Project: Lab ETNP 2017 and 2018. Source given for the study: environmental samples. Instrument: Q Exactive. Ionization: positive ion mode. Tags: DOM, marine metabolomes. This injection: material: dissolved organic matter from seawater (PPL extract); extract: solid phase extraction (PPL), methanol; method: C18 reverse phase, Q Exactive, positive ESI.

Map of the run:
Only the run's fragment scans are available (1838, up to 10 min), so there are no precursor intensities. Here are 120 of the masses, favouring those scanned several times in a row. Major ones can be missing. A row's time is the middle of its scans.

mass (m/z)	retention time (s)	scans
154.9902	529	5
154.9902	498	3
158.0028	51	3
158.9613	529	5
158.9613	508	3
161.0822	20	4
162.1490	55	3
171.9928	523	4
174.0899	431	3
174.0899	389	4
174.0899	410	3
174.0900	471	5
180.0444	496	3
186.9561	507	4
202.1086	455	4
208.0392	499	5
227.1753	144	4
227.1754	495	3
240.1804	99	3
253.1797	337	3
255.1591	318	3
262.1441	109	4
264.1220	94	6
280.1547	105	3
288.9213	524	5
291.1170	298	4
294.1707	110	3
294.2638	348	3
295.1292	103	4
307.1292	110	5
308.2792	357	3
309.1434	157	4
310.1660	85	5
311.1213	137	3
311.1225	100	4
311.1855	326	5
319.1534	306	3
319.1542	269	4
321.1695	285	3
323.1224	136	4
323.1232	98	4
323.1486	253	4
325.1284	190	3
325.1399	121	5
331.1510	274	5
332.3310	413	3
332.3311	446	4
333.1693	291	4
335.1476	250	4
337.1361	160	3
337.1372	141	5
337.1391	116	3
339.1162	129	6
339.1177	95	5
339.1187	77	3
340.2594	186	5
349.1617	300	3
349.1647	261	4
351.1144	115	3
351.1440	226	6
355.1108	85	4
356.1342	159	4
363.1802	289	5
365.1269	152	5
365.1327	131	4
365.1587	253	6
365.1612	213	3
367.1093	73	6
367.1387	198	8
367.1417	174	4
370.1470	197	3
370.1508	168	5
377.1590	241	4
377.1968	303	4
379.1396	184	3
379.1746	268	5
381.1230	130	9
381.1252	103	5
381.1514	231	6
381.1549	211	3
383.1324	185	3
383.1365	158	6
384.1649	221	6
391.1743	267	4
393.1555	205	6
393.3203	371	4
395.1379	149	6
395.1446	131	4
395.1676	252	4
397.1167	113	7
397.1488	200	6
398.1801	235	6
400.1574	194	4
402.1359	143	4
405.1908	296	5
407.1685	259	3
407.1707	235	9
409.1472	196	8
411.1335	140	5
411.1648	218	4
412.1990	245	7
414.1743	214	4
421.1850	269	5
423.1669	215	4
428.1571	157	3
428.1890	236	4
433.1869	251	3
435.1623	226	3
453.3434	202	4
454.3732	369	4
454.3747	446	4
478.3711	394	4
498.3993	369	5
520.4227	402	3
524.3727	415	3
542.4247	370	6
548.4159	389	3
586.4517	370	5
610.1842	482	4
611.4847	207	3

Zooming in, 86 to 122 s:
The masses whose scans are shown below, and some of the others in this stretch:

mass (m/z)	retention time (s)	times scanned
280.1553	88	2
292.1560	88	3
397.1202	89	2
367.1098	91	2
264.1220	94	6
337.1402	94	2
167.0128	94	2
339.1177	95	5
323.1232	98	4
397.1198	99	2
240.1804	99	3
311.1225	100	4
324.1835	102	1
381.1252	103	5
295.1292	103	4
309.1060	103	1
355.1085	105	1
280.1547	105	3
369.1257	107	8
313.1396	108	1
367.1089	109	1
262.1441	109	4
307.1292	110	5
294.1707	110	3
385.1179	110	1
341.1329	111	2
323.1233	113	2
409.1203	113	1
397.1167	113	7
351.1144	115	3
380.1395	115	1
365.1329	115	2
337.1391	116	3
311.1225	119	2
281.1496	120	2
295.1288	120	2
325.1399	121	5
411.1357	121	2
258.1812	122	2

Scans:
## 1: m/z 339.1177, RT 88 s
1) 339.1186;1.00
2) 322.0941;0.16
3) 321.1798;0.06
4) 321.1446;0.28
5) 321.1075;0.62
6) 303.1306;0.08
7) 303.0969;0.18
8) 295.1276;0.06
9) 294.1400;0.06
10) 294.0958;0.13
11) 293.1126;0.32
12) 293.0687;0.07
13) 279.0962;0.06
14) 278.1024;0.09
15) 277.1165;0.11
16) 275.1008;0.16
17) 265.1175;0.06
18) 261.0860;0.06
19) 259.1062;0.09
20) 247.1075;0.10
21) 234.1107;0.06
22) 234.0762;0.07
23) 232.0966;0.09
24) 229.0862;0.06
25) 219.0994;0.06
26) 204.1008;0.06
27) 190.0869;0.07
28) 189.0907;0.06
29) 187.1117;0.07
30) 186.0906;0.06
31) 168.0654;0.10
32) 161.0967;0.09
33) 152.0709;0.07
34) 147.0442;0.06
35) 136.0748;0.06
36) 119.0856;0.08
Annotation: C15H19N2O7+; most likely C15H18N2O7 as [M+H]+. No structure assigned.
Fragment ions: m/z 119.0856 C9H11+; m/z 136.0748 C8H10NO+; m/z 147.0442 C9H7O2+ (C6H12N2O5 lost); m/z 152.0709 C8H10NO2+ (C7H9NO5 lost); m/z 161.0967 C11H13O+ (C4H6N2O6 lost); m/z 168.0654 C8H10NO3+ (C7H9NO4 lost); m/z 186.0906 C12H12NO+ (C3H7NO6 lost); m/z 187.1117 C13H15O+ (C2H4N2O6 lost); m/z 189.0907 C12H13O2+ (C3H6N2O5 lost); m/z 190.0869 C11H12NO2+ (C4H7NO5 lost); m/z 229.0862 C14H13O3+ (CH6N2O4 lost); m/z 232.0966 C13H14NO3+ (C2H5NO4 lost); m/z 234.0762 C12H12NO4+ (C3H7NO3 lost); m/z 247.1075 C13H15N2O3+ (C2H4O4 lost); m/z 259.1062 C11H17NO6+•; m/z 261.0860 C13H13N2O4+ (C2H6O3 lost); m/z 265.1175 C13H17N2O4+ (C2H2O3 lost); m/z 275.1008 C11H17NO7+•; m/z 278.1024 C14H16NO5+ (CH3NO2 lost); m/z 293.1126 C14H17N2O5+ (CH2O2 lost); m/z 295.1276 C14H19N2O5+ (CO2 lost); m/z 303.0969 C15H15N2O5+ (2 H2O lost); m/z 321.1075 C15H17N2O6+ (H2O lost); m/z 339.1186 precursor

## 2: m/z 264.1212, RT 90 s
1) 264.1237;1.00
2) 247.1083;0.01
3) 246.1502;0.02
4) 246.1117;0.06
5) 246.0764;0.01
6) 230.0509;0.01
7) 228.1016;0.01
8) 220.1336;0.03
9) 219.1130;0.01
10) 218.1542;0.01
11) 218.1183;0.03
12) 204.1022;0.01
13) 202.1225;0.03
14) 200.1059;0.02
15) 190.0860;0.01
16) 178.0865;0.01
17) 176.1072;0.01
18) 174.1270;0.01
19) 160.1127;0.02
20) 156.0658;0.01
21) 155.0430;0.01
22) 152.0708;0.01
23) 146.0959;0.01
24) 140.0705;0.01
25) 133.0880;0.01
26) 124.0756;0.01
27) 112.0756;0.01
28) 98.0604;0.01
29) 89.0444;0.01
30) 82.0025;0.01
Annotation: Composition C14H18NO4+; not identified further.
Fragment ions: m/z 98.0604 C5H8NO+ (C9H10O3 lost); m/z 112.0756 C6H10NO+ (C8H8O3 lost); m/z 124.0756 C7H10NO+ (C7H8O3 lost); m/z 140.0705 C7H10NO2+ (C7H8O2 lost); m/z 146.0959 C10H12N+ (C4H6O4 lost); m/z 152.0708 C8H10NO2+ (C6H8O2 lost); m/z 156.0658 C7H10NO3+ (C7H8O lost); m/z 160.1127 C11H14N+ (C3H4O4 lost); m/z 174.1270 C12H16N+ (C2H2O4 lost); m/z 176.1072 C11H14NO+ (C3H4O3 lost); m/z 178.0865 C10H12NO2+ (C4H6O2 lost); m/z 190.0860 C11H12NO2+ (C3H6O2 lost); m/z 202.1225 C13H16NO+ (CH2O3 lost); m/z 204.1022 C12H14NO2+ (C2H4O2 lost); m/z 218.1183 C13H16NO2+ (CH2O2 lost); m/z 220.1336 C13H18NO2+ (CO2 lost); m/z 228.1016 C14H14NO2+ (2 H2O lost); m/z 246.1117 C14H16NO3+ (H2O lost); m/z 264.1237 precursor

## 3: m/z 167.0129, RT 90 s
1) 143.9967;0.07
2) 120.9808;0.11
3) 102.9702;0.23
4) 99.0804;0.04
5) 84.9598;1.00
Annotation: Likely inorganic or metal-containing ion.

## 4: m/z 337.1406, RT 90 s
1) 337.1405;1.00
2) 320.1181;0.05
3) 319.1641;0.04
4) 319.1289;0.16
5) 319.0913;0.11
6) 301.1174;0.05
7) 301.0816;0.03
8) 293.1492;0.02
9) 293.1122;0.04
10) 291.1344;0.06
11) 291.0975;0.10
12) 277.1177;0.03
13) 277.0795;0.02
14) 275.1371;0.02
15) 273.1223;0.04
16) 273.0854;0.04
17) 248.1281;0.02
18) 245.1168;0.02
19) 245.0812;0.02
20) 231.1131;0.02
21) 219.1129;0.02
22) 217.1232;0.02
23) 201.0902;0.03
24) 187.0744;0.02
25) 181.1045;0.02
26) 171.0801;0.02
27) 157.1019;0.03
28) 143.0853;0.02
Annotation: Tentative composition C16H21N2O6+.
Fragment ions: m/z 143.0853 C11H11+ (C5H10N2O6 lost); m/z 157.1019 C12H13+ (C4H8N2O6 lost); m/z 171.0801 C12H11O+ (C4H10N2O5 lost); m/z 187.0744 C12H11O2+ (C4H10N2O4 lost); m/z 201.0902 C13H13O2+ (C3H8N2O4 lost); m/z 217.1232 C14H17O2+ (C2H4N2O4 lost); m/z 219.1129 C12H15N2O2+ (C4H6O4 lost); m/z 231.1131 C13H15N2O2+ (C3H6O4 lost); m/z 245.0812 C14H13O4+ (C2H8N2O2 lost); m/z 245.1168 C15H17O3+ (CH4N2O3 lost); m/z 248.1281 C14H18NO3+ (C2H3NO3 lost); m/z 273.1223 C15H17N2O3+ (CH2O2 + H2O lost); m/z 277.1177 C14H17N2O4+ (C2H4O2 lost); m/z 291.0975 C14H15N2O5+ (C2H6O lost); m/z 291.1344 C15H19N2O4+ (CH2O2 lost); m/z 293.1122 C14H17N2O5+ (C2H4O lost); m/z 293.1492 C15H21N2O4+ (CO2 lost); m/z 301.1174 C16H17N2O4+ (2 H2O lost); m/z 319.1289 C16H19N2O5+ (H2O lost); m/z 337.1405 precursor

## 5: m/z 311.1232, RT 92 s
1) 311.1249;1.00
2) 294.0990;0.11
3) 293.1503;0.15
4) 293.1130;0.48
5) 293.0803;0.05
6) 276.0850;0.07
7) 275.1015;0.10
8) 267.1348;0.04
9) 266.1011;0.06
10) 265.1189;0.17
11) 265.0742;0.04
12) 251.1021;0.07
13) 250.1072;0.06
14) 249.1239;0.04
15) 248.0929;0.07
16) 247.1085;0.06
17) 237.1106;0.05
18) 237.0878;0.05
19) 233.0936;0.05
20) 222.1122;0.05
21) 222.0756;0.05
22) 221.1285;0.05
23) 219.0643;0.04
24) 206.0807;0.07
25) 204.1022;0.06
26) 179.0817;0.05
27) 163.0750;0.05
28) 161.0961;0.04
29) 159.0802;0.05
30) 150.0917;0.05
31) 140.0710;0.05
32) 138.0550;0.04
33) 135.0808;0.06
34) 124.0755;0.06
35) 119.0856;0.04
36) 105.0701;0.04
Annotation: C14H19N2O6+; most likely C14H18N2O6 as [M+H]+. No structure assigned.
Fragment ions: m/z 105.0701 C8H9+; m/z 119.0856 C9H11+ (C5H8N2O6 lost); m/z 124.0755 C7H10NO+ (C7H9NO5 lost); m/z 135.0808 C9H11O+ (C5H8N2O5 lost); m/z 138.0550 C7H8NO2+ (C7H11NO4 lost); m/z 140.0710 C7H10NO2+ (C7H9NO4 lost); m/z 150.0917 C9H12NO+ (C5H7NO5 lost); m/z 159.0802 C11H11O+ (C3H8N2O5 lost); m/z 161.0961 C11H13O+ (C3H6N2O5 lost); m/z 163.0750 C10H11O2+ (C4H8N2O4 lost); m/z 179.0817 C9H11N2O2+ (C5H8O4 lost); m/z 204.1022 C12H14NO2+ (C2H5NO4 lost); m/z 206.0807 C11H12NO3+ (C3H7NO3 lost); m/z 219.0643 C12H11O4+ (C2H8N2O2 lost); m/z 221.1285 C12H17N2O2+ (C2H2O4 lost); m/z 222.0756 C11H12NO4+ (C3H7NO2 lost); m/z 222.1122 C12H16NO3+ (C2H3NO3 lost); m/z 237.0878 C11H13N2O4+ (C3H6O2 lost); m/z 247.1085 C13H15N2O3+ (CH2O2 + H2O lost); m/z 249.1239 C13H17N2O3+ (CH2O3 lost); m/z 250.1072 C13H16NO4+ (CH3NO2 lost); m/z 251.1021 C12H15N2O4+ (C2H4O2 lost); m/z 265.1189 C13H17N2O4+ (CH2O2 lost); m/z 266.1011 C13H16NO5+ (CH3NO lost); m/z 267.1348 C13H19N2O4+ (CO2 lost); m/z 275.1015 C14H15N2O4+ (2 H2O lost); m/z 293.1130 C14H17N2O5+ (H2O lost); m/z 311.1249 precursor

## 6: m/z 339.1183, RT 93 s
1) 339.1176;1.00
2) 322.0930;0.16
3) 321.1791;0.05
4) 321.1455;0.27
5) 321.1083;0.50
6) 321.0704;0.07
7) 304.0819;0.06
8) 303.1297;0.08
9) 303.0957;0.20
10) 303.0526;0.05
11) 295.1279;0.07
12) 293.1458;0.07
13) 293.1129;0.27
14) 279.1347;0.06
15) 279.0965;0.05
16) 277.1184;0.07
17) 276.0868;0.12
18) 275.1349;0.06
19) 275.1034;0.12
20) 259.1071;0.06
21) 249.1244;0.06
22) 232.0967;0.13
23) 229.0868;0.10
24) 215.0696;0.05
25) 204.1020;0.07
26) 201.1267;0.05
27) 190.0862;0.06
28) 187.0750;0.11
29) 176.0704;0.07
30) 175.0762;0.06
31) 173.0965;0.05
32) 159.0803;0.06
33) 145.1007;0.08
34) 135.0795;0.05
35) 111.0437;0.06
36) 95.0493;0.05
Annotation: C15H19N2O7+; most likely C15H18N2O7 as [M+H]+. No structure assigned.
Fragment ions: m/z 95.0493 C6H7O+; m/z 111.0437 C6H7O2+; m/z 135.0795 C9H11O+; m/z 145.1007 C11H13+ (C4H6N2O7 lost); m/z 159.0803 C11H11O+ (C4H8N2O6 lost); m/z 173.0965 C12H13O+ (C3H6N2O6 lost); m/z 175.0762 C11H11O2+ (C4H8N2O5 lost); m/z 176.0704 C10H10NO2+ (C5H9NO5 lost); m/z 187.0750 C12H11O2+ (C3H8N2O5 lost); m/z 190.0862 C11H12NO2+ (C4H7NO5 lost); m/z 201.1267 C14H17O+ (CH2N2O6 lost); m/z 204.1020 C12H14NO2+ (C3H5NO5 lost); m/z 215.0696 C13H11O3+ (C2H8N2O4 lost); m/z 229.0868 C14H13O3+ (CH6N2O4 lost); m/z 232.0967 C13H14NO3+ (C2H5NO4 lost); m/z 249.1244 C13H17N2O3+ (C2H2O4 lost); m/z 259.1071 C14H15N2O3+ (CH4O4 lost); m/z 275.1034 C14H15N2O4+ (CH2O2 + H2O lost); m/z 276.0868 C14H14NO5+ (CH5NO2 lost); m/z 277.1184 C14H17N2O4+ (CH2O3 lost); m/z 279.0965 C13H15N2O5+ (C2H4O2 lost); m/z 293.1129 C14H17N2O5+ (CH2O2 lost); m/z 295.1279 C14H19N2O5+ (CO2 lost); m/z 304.0819 C15H14NO6+ (H2O + NH3 lost); m/z 321.1083 C15H17N2O6+ (H2O lost); m/z 322.0930 C15H16NO7+ (NH3 lost); m/z 339.1176 precursor

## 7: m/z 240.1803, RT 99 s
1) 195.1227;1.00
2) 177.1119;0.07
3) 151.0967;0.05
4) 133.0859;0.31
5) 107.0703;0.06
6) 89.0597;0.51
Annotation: Likely 3,6,9,12-Tetraoxatetradecan-1-ol, CCOCCOCCOCCOCCO (C10H22O5, [M+NH4]+). Class: Organooxygen compounds.
Chance of each structure for C10H22O5 [M+NH4]+: 3,6,9,12-Tetraoxatetradecan-1-ol, CCOCCOCCOCCOCCO 73%; none of these 27%
Fragment ions: m/z 89.0597 C4H9O2+; m/z 107.0703 C4H11O3+ (*OCCOCCO); m/z 151.0967 C6H15O4+ (*OCCOCCOCCO); m/z 177.1119 C8H17O4+; m/z 195.1227 C8H19O5+ (C2H7N lost)

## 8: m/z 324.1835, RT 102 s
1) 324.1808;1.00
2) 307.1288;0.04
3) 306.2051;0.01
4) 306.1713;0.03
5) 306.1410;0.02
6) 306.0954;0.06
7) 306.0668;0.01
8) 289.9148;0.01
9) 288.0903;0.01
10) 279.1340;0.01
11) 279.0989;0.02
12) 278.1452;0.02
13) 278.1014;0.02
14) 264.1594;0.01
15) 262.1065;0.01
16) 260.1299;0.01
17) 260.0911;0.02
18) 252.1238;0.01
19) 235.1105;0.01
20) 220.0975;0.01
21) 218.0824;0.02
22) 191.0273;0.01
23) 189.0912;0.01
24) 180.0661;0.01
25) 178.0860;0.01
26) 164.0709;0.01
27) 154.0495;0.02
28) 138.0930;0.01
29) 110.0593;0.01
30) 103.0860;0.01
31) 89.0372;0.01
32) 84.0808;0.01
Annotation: By mass alone: 103.0860 C4H11N2O+, 84.0808 C5H10N+. Commonly read as 84.0808 (lysine or pipecolate immonium), though other structures fit.

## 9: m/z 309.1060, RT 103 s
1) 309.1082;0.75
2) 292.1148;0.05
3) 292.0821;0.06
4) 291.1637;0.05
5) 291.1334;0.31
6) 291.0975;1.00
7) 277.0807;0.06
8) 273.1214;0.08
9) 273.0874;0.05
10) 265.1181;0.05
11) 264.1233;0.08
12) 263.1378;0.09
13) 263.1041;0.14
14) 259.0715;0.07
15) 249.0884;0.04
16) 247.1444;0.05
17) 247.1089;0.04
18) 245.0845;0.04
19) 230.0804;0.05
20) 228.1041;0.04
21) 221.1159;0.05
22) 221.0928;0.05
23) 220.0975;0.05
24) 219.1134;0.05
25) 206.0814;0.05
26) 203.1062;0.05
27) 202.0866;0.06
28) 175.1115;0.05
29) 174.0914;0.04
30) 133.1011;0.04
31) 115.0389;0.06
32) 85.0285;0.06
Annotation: Composition C14H17N2O6+; not identified further.
Fragment ions: m/z 85.0285 C4H5O2+; m/z 115.0389 C5H7O3+ (C9H10N2O3 lost); m/z 133.1011 C10H13+ (C4H4N2O6 lost); m/z 174.0914 C11H12NO+ (C3H5NO5 lost); m/z 175.1115 C12H15O+ (C2H2N2O5 lost); m/z 202.0866 C12H12NO2+ (C2H5NO4 lost); m/z 203.1062 C13H15O2+ (CH2N2O4 lost); m/z 206.0814 C11H12NO3+ (C3H5NO3 lost); m/z 219.1134 C12H15N2O2+ (C2H2O4 lost); m/z 220.0975 C12H14NO3+ (C2H3NO3 lost); m/z 221.0928 C11H13N2O3+ (C3H4O3 lost); m/z 230.0804 C13H12NO3+ (CH5NO3 lost); m/z 259.0715 C13H11N2O4+; m/z 265.1181 C13H17N2O4+ (CO2 lost); m/z 273.0874 C14H13N2O4+ (2 H2O lost); m/z 277.0807 C13H13N2O5+ (CH4O lost); m/z 291.0975 C14H15N2O5+ (H2O lost); m/z 292.0821 C14H14NO6+ (NH3 lost); m/z 309.1082 precursor

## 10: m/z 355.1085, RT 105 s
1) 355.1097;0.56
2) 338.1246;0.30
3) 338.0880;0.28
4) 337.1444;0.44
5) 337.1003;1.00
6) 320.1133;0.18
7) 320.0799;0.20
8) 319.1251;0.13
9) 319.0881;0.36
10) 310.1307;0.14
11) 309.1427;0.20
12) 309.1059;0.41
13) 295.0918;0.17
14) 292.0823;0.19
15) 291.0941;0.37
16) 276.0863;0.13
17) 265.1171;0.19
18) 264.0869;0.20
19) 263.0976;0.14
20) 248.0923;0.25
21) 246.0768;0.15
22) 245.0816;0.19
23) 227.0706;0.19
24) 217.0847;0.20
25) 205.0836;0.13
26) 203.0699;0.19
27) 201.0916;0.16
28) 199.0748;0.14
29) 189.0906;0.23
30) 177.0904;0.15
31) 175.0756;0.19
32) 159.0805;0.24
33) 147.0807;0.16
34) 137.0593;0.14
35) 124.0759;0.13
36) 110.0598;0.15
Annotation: Tentative composition C19H16FN2O4+.

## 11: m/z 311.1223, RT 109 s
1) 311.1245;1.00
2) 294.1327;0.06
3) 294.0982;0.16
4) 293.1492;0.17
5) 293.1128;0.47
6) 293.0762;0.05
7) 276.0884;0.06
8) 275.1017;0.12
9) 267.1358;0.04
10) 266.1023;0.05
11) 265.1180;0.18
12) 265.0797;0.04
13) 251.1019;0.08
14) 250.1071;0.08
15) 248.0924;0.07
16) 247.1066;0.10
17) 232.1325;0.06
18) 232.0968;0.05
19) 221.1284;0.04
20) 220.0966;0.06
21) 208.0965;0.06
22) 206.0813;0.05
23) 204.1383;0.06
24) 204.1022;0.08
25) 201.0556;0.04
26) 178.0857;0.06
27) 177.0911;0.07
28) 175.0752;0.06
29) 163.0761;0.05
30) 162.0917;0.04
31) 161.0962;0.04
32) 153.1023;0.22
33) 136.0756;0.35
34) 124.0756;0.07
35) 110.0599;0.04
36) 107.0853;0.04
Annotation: C14H19N2O6+; most likely C14H18N2O6 as [M+H]+. No structure assigned.
Fragment ions: m/z 107.0853 C8H11+; m/z 110.0599 C6H8NO+; m/z 124.0756 C7H10NO+ (C7H9NO5 lost); m/z 136.0756 C8H10NO+ (C6H9NO5 lost); m/z 153.1023 C8H13N2O+ (C6H6O5 lost); m/z 161.0962 C11H13O+ (C3H6N2O5 lost); m/z 162.0917 C10H12NO+ (C4H7NO5 lost); m/z 163.0761 C10H11O2+ (C4H8N2O4 lost); m/z 175.0752 C11H11O2+ (C3H8N2O4 lost); m/z 177.0911 C11H13O2+ (C3H6N2O4 lost); m/z 178.0857 C10H12NO2+ (C4H7NO4 lost); m/z 204.1022 C12H14NO2+ (C2H5NO4 lost); m/z 204.1383 C13H18NO+ (CHNO5 lost); m/z 206.0813 C11H12NO3+ (C3H7NO3 lost); m/z 208.0965 C11H14NO3+ (C3H5NO3 lost); m/z 220.0966 C12H14NO3+ (C2H5NO3 lost); m/z 221.1284 C12H17N2O2+ (C2H2O4 lost); m/z 232.0968 C13H14NO3+ (CH5NO3 lost); m/z 248.0924 C13H14NO4+ (CH5NO2 lost); m/z 250.1071 C13H16NO4+ (CH3NO2 lost); m/z 251.1019 C12H15N2O4+ (C2H4O2 lost); m/z 265.1180 C13H17N2O4+ (CH2O2 lost); m/z 266.1023 C13H16NO5+ (CH3NO lost); m/z 275.1017 C14H15N2O4+ (2 H2O lost); m/z 293.1128 C14H17N2O5+ (H2O lost); m/z 294.0982 C14H16NO6+ (NH3 lost); m/z 311.1245 precursor

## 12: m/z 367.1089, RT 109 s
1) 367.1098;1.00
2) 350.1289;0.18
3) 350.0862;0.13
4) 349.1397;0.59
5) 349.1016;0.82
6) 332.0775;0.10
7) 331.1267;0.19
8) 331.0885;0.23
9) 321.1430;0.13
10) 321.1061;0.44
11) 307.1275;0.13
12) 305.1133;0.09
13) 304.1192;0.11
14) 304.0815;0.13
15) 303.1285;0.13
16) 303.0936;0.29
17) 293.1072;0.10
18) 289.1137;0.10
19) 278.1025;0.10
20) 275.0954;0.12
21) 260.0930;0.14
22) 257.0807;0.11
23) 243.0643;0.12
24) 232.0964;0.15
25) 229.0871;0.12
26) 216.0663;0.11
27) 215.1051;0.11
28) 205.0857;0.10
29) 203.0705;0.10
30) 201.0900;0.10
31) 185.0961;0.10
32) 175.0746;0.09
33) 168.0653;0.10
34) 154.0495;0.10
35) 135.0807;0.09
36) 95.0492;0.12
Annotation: Losses from the precursor: 2 H2O to 331.0885, CH2O2 + H2O to 303.0936. By mass alone: 135.0807 C9H11O+, 95.0492 C6H7O+.

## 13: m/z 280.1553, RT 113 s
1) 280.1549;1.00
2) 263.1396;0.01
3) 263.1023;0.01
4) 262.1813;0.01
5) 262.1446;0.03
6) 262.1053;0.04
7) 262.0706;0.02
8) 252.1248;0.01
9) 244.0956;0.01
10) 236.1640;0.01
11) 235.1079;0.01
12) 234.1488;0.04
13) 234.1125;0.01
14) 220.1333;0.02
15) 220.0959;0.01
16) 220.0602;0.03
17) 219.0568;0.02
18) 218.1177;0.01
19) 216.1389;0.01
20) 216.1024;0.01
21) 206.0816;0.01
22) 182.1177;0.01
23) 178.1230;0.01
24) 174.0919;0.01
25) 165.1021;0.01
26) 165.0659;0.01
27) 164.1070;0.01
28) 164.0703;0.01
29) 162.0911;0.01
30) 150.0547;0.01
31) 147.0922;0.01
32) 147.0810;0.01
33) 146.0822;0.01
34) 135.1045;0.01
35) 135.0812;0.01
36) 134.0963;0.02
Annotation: Tentative composition C15H22NO4+. This ion alone may not settle the call.
Fragment ions: m/z 134.0963 C9H12N+ (C6H10O4 lost); m/z 135.0812 C9H11O+ (C6H11NO3 lost); m/z 135.1045 C9H13N+•; m/z 147.0810 C10H11O+ (C5H11NO3 lost); m/z 150.0547 C8H8NO2+ (C7H14O2 lost); m/z 162.0911 C10H12NO+ (C5H10O3 lost); m/z 164.0703 C9H10NO2+ (C6H12O2 lost); m/z 164.1070 C10H14NO+ (C5H8O3 lost); m/z 174.0919 C11H12NO+ (C4H10O3 lost); m/z 178.1230 C11H16NO+ (C4H6O3 lost); m/z 182.1177 C10H16NO2+ (C5H6O2 lost); m/z 206.0816 C11H12NO3+ (C4H10O lost); m/z 216.1024 C13H14NO2+; m/z 216.1389 C14H18NO+ (CH2O2 + H2O lost); m/z 218.1177 C13H16NO2+ (C2H6O2 lost); m/z 220.0959 C12H14NO3+ (C3H8O lost); m/z 220.1333 C13H18NO2+ (C2H4O2 lost); m/z 234.1125 C13H16NO3+ (C2H6O lost); m/z 234.1488 C14H20NO2+ (CH2O2 lost); m/z 236.1640 C14H22NO2+ (CO2 lost); m/z 262.1446 C15H20NO3+ (H2O lost); m/z 280.1549 precursor

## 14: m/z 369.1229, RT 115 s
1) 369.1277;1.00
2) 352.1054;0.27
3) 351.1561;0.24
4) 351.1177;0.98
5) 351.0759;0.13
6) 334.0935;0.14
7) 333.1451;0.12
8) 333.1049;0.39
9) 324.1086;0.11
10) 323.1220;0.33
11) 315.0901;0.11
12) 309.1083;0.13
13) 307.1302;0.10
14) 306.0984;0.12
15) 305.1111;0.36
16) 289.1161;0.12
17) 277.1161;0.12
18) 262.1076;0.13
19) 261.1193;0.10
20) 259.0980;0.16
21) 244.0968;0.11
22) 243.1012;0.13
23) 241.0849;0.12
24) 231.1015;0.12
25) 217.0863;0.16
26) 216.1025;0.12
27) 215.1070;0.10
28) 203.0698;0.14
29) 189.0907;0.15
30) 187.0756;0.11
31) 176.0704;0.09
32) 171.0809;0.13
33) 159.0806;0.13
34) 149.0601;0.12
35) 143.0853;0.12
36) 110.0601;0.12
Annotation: By mass alone: 143.0853 C11H11+, 110.0601 C6H8NO+.

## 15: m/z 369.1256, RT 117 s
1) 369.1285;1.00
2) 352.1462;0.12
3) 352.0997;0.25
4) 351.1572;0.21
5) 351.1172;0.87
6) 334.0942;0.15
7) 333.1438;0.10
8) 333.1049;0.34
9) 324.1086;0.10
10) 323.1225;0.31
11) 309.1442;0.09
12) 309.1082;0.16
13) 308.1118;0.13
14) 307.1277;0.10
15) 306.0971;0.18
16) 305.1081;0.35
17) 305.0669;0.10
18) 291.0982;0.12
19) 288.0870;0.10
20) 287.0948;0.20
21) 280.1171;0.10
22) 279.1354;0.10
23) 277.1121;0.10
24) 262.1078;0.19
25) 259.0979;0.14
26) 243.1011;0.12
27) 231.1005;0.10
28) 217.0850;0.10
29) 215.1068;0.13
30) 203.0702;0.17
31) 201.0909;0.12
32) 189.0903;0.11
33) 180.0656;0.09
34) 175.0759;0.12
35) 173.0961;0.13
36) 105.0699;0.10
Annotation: Likely metal adduct ion.

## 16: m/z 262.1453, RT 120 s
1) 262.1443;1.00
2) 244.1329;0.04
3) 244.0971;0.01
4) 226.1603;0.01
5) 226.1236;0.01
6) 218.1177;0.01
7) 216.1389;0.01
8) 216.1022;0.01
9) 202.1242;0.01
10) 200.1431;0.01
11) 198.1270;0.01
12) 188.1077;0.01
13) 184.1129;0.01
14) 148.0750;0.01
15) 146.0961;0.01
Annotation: Composition C15H20NO3+; not identified further.
Fragment ions: m/z 146.0961 C10H12N+ (C5H8O3 lost); m/z 148.0750 C9H10NO+ (C6H10O2 lost); m/z 184.1129 C13H14N+ (C2H6O3 lost); m/z 188.1077 C12H14NO+ (C3H6O2 lost); m/z 198.1270 C14H16N+ (CH2O2 + H2O lost); m/z 200.1431 C14H18N+ (CH2O3 lost); m/z 216.1022 C13H14NO2+ (C2H6O lost); m/z 216.1389 C14H18NO+ (CH2O2 lost); m/z 218.1177 C13H16NO2+ (C2H4O lost); m/z 226.1236 C15H16NO+ (2 H2O lost); m/z 244.1329 C15H18NO2+ (H2O lost); m/z 262.1443 precursor

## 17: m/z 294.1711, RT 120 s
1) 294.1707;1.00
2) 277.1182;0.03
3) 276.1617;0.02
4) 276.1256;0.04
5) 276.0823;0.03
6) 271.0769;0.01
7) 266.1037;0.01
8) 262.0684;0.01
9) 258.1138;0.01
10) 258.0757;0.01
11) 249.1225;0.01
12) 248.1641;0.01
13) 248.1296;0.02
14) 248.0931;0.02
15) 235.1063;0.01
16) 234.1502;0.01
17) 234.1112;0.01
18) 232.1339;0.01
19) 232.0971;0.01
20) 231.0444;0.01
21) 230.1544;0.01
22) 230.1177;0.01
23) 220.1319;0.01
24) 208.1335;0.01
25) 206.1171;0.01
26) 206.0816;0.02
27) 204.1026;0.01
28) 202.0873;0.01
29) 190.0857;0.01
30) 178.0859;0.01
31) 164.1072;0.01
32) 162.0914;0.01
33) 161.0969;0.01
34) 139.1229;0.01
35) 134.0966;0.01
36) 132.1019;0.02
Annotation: Tentative composition C16H24NO4+.

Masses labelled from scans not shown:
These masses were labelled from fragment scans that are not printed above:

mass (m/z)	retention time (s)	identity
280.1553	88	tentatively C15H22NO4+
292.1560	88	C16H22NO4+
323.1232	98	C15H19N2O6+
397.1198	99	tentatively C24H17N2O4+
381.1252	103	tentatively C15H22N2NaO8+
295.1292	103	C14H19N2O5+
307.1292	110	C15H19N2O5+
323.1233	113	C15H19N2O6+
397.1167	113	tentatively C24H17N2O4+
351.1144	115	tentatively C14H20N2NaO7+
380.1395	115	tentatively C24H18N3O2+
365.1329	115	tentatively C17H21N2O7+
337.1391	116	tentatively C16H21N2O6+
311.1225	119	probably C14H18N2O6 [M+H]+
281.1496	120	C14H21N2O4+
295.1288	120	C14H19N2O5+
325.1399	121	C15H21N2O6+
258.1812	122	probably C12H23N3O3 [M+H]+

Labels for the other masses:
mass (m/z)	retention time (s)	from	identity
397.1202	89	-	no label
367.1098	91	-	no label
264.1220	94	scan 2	C14H18NO4+
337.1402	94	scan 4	tentatively C16H21N2O6+
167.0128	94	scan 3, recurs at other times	probably an inorganic or metal-containing ion (perhaps background, or a peak's tail)
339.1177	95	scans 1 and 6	probably C15H18N2O7 [M+H]+
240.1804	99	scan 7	likely 3,6,9,12-Tetraoxatetradecan-1-ol, C10H22O5 [M+NH4]+, usually a lab contaminant
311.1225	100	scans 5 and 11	probably C14H18N2O6 [M+H]+
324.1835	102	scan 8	no label
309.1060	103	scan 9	C14H17N2O6+
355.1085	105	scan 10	tentatively C19H16FN2O4+
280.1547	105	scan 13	tentatively C15H22NO4+
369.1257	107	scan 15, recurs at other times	probably a metal adduct ion (perhaps background, or a peak's tail)
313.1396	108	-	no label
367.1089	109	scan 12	no label
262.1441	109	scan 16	C15H20NO3+
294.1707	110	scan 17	tentatively C16H24NO4+
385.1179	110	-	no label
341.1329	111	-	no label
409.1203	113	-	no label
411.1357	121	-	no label